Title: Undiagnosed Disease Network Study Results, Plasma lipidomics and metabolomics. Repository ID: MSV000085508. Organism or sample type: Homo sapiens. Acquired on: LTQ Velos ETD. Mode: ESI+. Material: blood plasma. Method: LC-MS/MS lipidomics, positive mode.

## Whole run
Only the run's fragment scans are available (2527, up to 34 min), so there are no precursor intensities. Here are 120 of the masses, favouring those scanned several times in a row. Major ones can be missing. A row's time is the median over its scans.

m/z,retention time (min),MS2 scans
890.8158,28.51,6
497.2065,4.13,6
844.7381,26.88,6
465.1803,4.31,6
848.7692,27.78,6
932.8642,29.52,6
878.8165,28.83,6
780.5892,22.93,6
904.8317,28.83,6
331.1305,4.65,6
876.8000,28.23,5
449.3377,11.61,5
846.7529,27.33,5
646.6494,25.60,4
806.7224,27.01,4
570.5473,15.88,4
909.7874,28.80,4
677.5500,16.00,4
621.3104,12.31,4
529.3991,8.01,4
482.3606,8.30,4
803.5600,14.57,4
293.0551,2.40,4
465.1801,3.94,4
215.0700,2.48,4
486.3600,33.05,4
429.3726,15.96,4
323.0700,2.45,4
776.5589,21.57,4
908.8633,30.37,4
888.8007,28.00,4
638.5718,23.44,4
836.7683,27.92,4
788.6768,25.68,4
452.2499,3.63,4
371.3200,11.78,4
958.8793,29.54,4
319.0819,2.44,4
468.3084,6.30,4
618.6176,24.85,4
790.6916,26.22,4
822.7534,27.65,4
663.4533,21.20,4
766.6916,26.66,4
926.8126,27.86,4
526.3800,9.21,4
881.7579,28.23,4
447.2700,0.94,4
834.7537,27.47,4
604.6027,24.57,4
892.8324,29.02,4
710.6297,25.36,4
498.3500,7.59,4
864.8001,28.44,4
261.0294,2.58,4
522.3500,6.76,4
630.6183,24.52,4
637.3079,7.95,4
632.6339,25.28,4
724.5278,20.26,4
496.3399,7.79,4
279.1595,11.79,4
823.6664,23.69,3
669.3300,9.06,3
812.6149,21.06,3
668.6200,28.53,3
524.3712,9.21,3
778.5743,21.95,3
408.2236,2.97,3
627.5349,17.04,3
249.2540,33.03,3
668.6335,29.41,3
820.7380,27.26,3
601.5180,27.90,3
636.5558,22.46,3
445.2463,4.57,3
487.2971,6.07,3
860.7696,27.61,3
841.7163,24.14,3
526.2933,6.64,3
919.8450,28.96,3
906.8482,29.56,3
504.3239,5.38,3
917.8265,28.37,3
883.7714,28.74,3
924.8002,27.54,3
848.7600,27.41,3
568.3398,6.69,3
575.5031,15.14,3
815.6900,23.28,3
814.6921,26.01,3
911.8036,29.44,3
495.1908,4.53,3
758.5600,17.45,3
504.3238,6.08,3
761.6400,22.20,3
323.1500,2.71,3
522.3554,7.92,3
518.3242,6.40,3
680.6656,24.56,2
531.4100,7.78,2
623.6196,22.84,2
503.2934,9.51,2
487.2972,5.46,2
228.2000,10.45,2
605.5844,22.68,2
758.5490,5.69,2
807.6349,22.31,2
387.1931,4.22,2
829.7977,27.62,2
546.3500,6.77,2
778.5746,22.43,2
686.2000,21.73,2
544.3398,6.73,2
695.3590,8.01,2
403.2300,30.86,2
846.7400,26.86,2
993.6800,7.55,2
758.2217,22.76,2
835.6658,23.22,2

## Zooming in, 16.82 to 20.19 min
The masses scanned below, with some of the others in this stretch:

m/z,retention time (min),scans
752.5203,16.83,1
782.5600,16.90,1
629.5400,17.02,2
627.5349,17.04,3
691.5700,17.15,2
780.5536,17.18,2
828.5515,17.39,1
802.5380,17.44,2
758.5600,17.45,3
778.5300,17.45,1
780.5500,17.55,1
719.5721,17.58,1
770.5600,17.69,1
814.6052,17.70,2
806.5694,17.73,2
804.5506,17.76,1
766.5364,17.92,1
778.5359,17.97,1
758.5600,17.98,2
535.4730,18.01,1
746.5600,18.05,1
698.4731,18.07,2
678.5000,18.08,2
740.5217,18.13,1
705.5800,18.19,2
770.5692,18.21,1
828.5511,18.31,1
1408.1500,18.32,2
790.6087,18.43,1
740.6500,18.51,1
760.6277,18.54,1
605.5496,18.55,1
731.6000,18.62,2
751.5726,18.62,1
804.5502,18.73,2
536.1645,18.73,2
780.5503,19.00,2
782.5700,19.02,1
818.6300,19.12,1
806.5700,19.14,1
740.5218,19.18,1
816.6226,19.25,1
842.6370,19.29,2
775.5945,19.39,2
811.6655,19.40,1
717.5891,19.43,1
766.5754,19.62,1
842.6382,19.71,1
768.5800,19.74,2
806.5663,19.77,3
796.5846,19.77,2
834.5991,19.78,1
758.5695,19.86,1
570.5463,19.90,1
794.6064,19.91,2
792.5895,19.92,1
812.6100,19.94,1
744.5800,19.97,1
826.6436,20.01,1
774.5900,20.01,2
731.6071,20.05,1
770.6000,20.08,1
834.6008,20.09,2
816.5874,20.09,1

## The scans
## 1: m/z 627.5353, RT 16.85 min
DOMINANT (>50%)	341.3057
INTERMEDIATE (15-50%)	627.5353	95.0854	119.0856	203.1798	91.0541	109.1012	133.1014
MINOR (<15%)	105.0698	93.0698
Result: Ion formula probably C41H71O4+.
Fragment ions:
  91.0541 = C7H7+
  93.0698 = C7H9+
  95.0854 = C7H11+
  105.0698 = C8H9+
  109.1012 = C8H13+
  119.0856 = C9H11+
  133.1014 = C10H13+
  203.1798 = C15H23+
  341.3057 = C21H41O3+
  627.5353 = precursor

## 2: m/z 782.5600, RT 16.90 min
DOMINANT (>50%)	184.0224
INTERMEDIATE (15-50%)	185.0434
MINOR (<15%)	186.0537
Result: Ion formula probably C44H79NO8P+. The selected precursor is its M+2 isotope peak.

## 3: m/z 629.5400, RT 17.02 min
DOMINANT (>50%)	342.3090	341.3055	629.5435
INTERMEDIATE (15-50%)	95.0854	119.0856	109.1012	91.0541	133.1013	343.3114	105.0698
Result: Ion formula probably C41H71O4+. The selected precursor is its M+2 isotope peak. Confidence 0.74.

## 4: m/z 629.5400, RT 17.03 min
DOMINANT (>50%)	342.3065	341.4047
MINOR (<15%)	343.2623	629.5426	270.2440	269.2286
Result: Ion formula probably C41H71O4+. The selected precursor is its M+2 isotope peak.

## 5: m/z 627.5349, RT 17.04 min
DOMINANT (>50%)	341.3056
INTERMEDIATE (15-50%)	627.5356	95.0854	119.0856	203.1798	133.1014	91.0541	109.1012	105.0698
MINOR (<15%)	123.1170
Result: Ion formula probably C41H71O4+.
Fragment ions:
  91.0541 = C7H7+
  95.0854 = C7H11+
  105.0698 = C8H9+
  109.1012 = C8H13+
  119.0856 = C9H11+
  123.1170 = C9H15+
  133.1014 = C10H13+
  203.1798 = C15H23+
  341.3056 = C21H41O3+
  627.5356 = precursor

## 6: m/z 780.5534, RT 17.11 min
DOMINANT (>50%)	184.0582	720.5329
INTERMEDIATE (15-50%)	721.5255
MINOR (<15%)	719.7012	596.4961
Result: Ion formula probably C44H79NO8P+.

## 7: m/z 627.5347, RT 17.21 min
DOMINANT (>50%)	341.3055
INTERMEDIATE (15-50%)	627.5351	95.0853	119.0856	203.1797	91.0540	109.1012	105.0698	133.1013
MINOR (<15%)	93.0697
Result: Ion formula probably C41H71O4+.
Fragment ions:
  91.0540 = C7H7+
  93.0697 = C7H9+
  95.0853 = C7H11+
  105.0698 = C8H9+
  109.1012 = C8H13+
  119.0856 = C9H11+
  133.1013 = C10H13+
  203.1797 = C15H23+
  341.3055 = C21H41O3+
  627.5351 = precursor

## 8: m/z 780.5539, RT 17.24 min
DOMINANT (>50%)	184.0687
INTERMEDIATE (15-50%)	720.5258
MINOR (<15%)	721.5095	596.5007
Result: Ion formula probably C44H79NO8P+. Some main peaks are unassigned, so the spectrum may be mixed.

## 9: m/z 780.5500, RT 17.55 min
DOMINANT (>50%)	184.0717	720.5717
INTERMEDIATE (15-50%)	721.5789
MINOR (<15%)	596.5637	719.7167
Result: Ion formula probably C44H79NO8P+.

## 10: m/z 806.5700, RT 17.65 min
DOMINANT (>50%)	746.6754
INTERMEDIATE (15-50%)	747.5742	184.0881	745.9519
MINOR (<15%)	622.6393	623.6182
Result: Ion formula probably C46H81NO8P+. Some main peaks are unassigned, so the spectrum may be mixed.

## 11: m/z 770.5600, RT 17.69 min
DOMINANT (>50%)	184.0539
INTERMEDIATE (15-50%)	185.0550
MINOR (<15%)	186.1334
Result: Ion formula probably C43H79NO8P+. The selected precursor is its M+2 isotope peak.

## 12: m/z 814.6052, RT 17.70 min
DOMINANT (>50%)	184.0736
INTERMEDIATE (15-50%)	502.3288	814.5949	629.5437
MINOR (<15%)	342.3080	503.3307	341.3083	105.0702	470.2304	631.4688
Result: Small ions: 105.0702 C8H9+.

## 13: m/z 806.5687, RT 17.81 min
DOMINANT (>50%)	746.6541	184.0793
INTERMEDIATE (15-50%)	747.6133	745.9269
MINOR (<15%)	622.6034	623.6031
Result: Ion formula probably C46H81NO8P+. A better scan would help confirm this. Some main peaks are unassigned, so the spectrum may be mixed.

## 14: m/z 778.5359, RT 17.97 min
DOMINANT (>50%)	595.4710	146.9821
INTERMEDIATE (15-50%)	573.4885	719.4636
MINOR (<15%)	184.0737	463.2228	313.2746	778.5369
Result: Ion formula probably C42H78NNaO8P+. Confidence 0.51. Likely class: Glycerophospholipids.
Fragment ions:
  146.9821 = C2H5NaO4P+
  313.2746 = C19H37O3+
  463.2228 = C23H37NaO6P+
  573.4885 = C37H65O4+
  719.4636 = C39H69NaO8P+ loss of C3H9N
  778.5369 = precursor

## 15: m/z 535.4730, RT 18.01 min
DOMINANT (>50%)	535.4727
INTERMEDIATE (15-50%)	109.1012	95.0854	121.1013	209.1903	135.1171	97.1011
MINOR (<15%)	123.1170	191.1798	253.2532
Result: Ion formula probably C34H63O4+.
Fragment ions:
  95.0854 = C7H11+
  97.1011 = C7H13+
  109.1012 = C8H13+
  121.1013 = C9H13+
  123.1170 = C9H15+
  135.1171 = C10H15+
  191.1798 = C14H23+
  209.1903 = C14H25O+
  253.2532 = C17H33O+
  535.4727 = precursor

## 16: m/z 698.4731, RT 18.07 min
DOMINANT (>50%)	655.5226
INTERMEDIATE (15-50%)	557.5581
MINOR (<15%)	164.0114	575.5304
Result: The ion is C36H70NNaO8P+. A better scan would help confirm this. Some main peaks are unassigned, so the spectrum may be mixed.

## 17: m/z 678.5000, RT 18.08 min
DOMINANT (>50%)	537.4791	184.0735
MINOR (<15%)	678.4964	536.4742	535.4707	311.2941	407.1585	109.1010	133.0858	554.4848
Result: Small ions: 133.0858 C6H13O3+, 109.1010 C8H13+.

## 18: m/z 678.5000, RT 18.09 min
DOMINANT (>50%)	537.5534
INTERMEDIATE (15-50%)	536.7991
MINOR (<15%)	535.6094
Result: Reads as inorganic or metal-containing ion. A better scan would help confirm this. Confidence 0.78.

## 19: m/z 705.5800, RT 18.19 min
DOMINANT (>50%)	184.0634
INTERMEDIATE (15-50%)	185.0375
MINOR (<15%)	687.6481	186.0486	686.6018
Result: Ion formula probably C40H82O7P+. A better scan would help confirm this.

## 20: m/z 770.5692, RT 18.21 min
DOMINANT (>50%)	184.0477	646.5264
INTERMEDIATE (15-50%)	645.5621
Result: Ion formula probably C43H81NO8P+. A better scan would help confirm this.

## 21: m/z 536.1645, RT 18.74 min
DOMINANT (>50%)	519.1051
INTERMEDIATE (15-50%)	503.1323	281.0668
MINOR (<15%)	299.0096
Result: Reads as siloxane background ion. A better scan would help confirm this. Confidence 0.93.

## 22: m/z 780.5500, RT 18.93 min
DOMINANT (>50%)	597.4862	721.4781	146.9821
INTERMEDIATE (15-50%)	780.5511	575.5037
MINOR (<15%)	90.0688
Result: Ion C42H80NNaO8P+, likely [M+Na]+ of C42H80NO8P; structure open. Confidence 0.82. Likely class: Glycerophospholipids.
Fragment ions:
  146.9821 = C2H5NaO4P+
  721.4781 = C39H71NaO8P+ loss of C3H9N
  780.5511 = precursor

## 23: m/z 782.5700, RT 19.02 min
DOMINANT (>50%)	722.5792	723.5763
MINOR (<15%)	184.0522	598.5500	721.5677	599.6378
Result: The ion is C44H81NO8P+.

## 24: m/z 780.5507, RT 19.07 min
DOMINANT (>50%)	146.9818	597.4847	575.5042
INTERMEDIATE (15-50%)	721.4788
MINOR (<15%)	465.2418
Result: Ion C42H80NNaO8P+, likely [M+Na]+ of C42H80NO8P; structure open. Confidence 0.83. Likely class: Glycerophospholipids.
Fragment ions:
  146.9818 = C2H5NaO4P+
  575.5042 = C37H67O4+
  721.4788 = C39H71NaO8P+ loss of C3H9N

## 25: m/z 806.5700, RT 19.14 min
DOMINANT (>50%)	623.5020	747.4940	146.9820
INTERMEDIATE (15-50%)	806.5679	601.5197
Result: Probably PC 36:3, C44H82NO8P, as [M+Na]+. Confidence 0.83.
Fragment ions:
  146.9820 = C2H5NaO4P+
  601.5197 = C39H69O4+
  747.4940 = C41H73NaO8P+ loss of C3H9N
  806.5679 = precursor

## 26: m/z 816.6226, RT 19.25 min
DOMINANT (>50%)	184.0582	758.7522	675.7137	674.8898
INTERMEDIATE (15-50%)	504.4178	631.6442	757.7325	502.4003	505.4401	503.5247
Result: Ion formula probably C44H87N3O8P+. This ion alone may not settle the call.

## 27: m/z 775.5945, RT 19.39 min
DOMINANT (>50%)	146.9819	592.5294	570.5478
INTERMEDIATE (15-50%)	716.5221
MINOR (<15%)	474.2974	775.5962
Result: Ion formula probably C42H84N2O8P+. A better scan would help confirm this. Confidence 0.79.
Fragment ions:
  474.2974 = C24H45NO6P+
  570.5478 = C35H72NO4+
  592.5294 = C37H70NO4+
  716.5221 = C39H75NO8P+ loss of C3H9N
  775.5962 = precursor

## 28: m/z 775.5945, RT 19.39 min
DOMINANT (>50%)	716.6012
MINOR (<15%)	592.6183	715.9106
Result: Ion formula probably C42H84N2O8P+.

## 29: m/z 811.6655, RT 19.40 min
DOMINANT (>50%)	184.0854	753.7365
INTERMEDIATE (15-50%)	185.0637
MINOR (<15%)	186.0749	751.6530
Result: Probably SM 42:3;O2, C47H91N2O6P, as [M+H]+. A better scan would help confirm this. Confidence 0.71.

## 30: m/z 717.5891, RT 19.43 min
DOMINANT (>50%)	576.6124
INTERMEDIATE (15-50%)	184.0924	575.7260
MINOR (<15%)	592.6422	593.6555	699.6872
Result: Ion formula probably C40H82N2O6P+. A better scan would help confirm this.

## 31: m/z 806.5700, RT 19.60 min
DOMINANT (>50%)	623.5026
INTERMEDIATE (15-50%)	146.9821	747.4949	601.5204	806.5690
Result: Ion formula probably C44H82NNaO8P+. Confidence 0.74. Likely class: Glycerophospholipids.
Fragment ions:
  146.9821 = C2H5NaO4P+
  601.5204 = C39H69O4+
  747.4949 = C41H73NaO8P+ loss of C3H9N
  806.5690 = precursor

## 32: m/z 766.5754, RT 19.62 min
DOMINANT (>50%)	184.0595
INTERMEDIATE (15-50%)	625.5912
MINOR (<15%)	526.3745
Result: Ion formula probably C44H81NO7P+. A better scan would help confirm this.

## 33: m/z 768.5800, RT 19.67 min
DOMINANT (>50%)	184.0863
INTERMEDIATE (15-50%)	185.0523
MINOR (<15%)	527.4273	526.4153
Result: Ion formula probably C44H81NO7P+. The selected precursor is its M+2 isotope peak. Confidence 0.51.

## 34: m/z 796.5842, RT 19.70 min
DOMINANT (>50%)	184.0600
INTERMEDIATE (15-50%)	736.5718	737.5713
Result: Ion formula probably C45H83NO8P+.
Fragment ions:
  184.0600 = C8H10NO4+
  737.5713 = C43H80NO6P+•

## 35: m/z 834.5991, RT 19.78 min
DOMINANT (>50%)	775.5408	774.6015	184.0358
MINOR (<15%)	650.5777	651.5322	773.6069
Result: Ion formula probably C48H85NO8P+. A better scan would help confirm this.

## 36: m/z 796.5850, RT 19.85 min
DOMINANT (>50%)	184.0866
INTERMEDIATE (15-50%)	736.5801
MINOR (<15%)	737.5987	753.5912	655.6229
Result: Ion formula probably C45H83NO8P+. A better scan would help confirm this. Confidence 0.68.
Fragment ions:
  736.5801 = C44H81O6P+•

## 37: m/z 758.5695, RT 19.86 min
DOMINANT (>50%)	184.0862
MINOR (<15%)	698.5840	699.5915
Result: Ion C42H81NO8P+, likely [M+H]+ of C42H80NO8P; structure open. A better scan would help confirm this. Confidence 0.75.

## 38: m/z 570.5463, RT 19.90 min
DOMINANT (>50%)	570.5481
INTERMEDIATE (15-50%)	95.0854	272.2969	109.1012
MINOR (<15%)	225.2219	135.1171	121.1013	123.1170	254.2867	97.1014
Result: Ion formula probably C35H72NO4+. A better scan would help confirm this. Confidence 0.70.
Fragment ions:
  95.0854 = C7H11+
  97.1014 = C7H13+
  109.1012 = C8H13+
  121.1013 = C9H13+
  123.1170 = C9H15+
  135.1171 = C10H15+
  225.2219 = C15H29O+
  570.5481 = precursor

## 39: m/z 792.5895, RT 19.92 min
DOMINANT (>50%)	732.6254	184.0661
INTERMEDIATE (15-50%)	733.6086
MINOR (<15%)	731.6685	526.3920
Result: Ion formula probably C46H83NO7P+. A better scan would help confirm this. Some main peaks are unassigned, so the spectrum may be mixed.

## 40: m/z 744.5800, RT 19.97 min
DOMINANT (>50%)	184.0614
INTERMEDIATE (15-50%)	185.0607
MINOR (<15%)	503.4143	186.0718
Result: A weak lead: PC O-34:3, C42H80NO7P, [M+H]+. The selected precursor is its M+2 isotope peak. Confidence 0.54.

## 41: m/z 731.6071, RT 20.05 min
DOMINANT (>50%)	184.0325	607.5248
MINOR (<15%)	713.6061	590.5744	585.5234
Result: Ion formula probably C41H84N2O6P+. A better scan would help confirm this.

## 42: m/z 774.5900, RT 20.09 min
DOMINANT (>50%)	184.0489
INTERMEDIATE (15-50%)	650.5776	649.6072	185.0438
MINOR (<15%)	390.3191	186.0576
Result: Ion formula probably C46H80NO8+. A better scan would help confirm this. Some main peaks are unassigned, so the spectrum may be mixed.

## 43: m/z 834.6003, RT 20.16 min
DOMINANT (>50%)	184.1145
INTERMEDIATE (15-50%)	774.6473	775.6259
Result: Ion formula probably C48H85NO8P+. Some main peaks are unassigned, so the spectrum may be mixed.

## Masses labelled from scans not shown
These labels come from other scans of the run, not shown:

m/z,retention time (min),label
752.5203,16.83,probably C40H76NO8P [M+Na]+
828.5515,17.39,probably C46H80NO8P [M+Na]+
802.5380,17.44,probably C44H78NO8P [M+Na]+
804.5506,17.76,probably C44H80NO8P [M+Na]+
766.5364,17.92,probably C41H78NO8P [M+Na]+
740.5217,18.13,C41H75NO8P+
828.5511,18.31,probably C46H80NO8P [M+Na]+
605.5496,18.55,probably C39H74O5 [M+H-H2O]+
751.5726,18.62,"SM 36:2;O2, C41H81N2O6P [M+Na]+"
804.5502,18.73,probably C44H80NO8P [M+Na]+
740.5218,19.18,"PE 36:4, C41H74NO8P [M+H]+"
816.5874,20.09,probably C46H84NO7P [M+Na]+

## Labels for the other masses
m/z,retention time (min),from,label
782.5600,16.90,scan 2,perhaps an isotope peak of C44H79NO8P+
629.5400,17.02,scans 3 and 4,perhaps an isotope peak of C41H71O4+
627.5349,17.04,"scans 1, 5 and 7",tentatively C41H71O4+
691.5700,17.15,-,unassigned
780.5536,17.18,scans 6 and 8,tentatively C44H79NO8P+
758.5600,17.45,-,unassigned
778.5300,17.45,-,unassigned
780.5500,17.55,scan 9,tentatively C44H79NO8P+
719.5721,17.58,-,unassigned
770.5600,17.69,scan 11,perhaps an isotope peak of C43H79NO8P+
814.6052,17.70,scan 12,unassigned
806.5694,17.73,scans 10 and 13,tentatively C46H81NO8P+ (the spectrum may be mixed)
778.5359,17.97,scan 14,tentatively C42H78NNaO8P+
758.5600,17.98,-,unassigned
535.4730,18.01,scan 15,tentatively C34H63O4+
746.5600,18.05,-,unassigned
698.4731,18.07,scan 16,probably C36H70NNaO8P+ (the spectrum may be mixed)
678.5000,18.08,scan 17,unassigned
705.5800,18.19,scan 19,tentatively C40H82O7P+
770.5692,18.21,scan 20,tentatively C43H81NO8P+
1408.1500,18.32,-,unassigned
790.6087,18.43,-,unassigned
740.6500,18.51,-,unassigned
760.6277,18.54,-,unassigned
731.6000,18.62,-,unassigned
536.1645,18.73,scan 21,probably a siloxane background ion
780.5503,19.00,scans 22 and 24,probably C42H80NO8P [M+Na]+
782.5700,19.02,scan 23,probably C44H81NO8P+
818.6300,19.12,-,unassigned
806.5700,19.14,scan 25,"likely PC 36:3, C44H82NO8P [M+Na]+"
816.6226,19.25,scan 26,tentatively C44H87N3O8P+
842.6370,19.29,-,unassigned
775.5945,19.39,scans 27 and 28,tentatively C42H84N2O8P+
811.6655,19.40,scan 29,"likely SM 42:3;O2, C47H91N2O6P [M+H]+"
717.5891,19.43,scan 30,tentatively C40H82N2O6P+
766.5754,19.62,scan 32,tentatively C44H81NO7P+
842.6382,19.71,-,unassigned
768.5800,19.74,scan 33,perhaps an isotope peak of C44H81NO7P+
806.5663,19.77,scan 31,tentatively C44H82NNaO8P+
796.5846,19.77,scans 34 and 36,tentatively C45H83NO8P+
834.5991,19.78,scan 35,tentatively C48H85NO8P+
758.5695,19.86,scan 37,probably C42H80NO8P [M+H]+
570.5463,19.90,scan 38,tentatively C35H72NO4+
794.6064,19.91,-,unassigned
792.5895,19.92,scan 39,tentatively C46H83NO7P+ (the spectrum may be mixed)
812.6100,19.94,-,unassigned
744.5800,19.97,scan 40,perhaps an isotope peak of C42H81NO7P+
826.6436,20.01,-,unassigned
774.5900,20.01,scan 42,tentatively C46H80NO8+ (the spectrum may be mixed)
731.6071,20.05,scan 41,tentatively C41H84N2O6P+
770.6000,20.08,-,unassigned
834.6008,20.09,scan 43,tentatively C48H85NO8P+ (the spectrum may be mixed)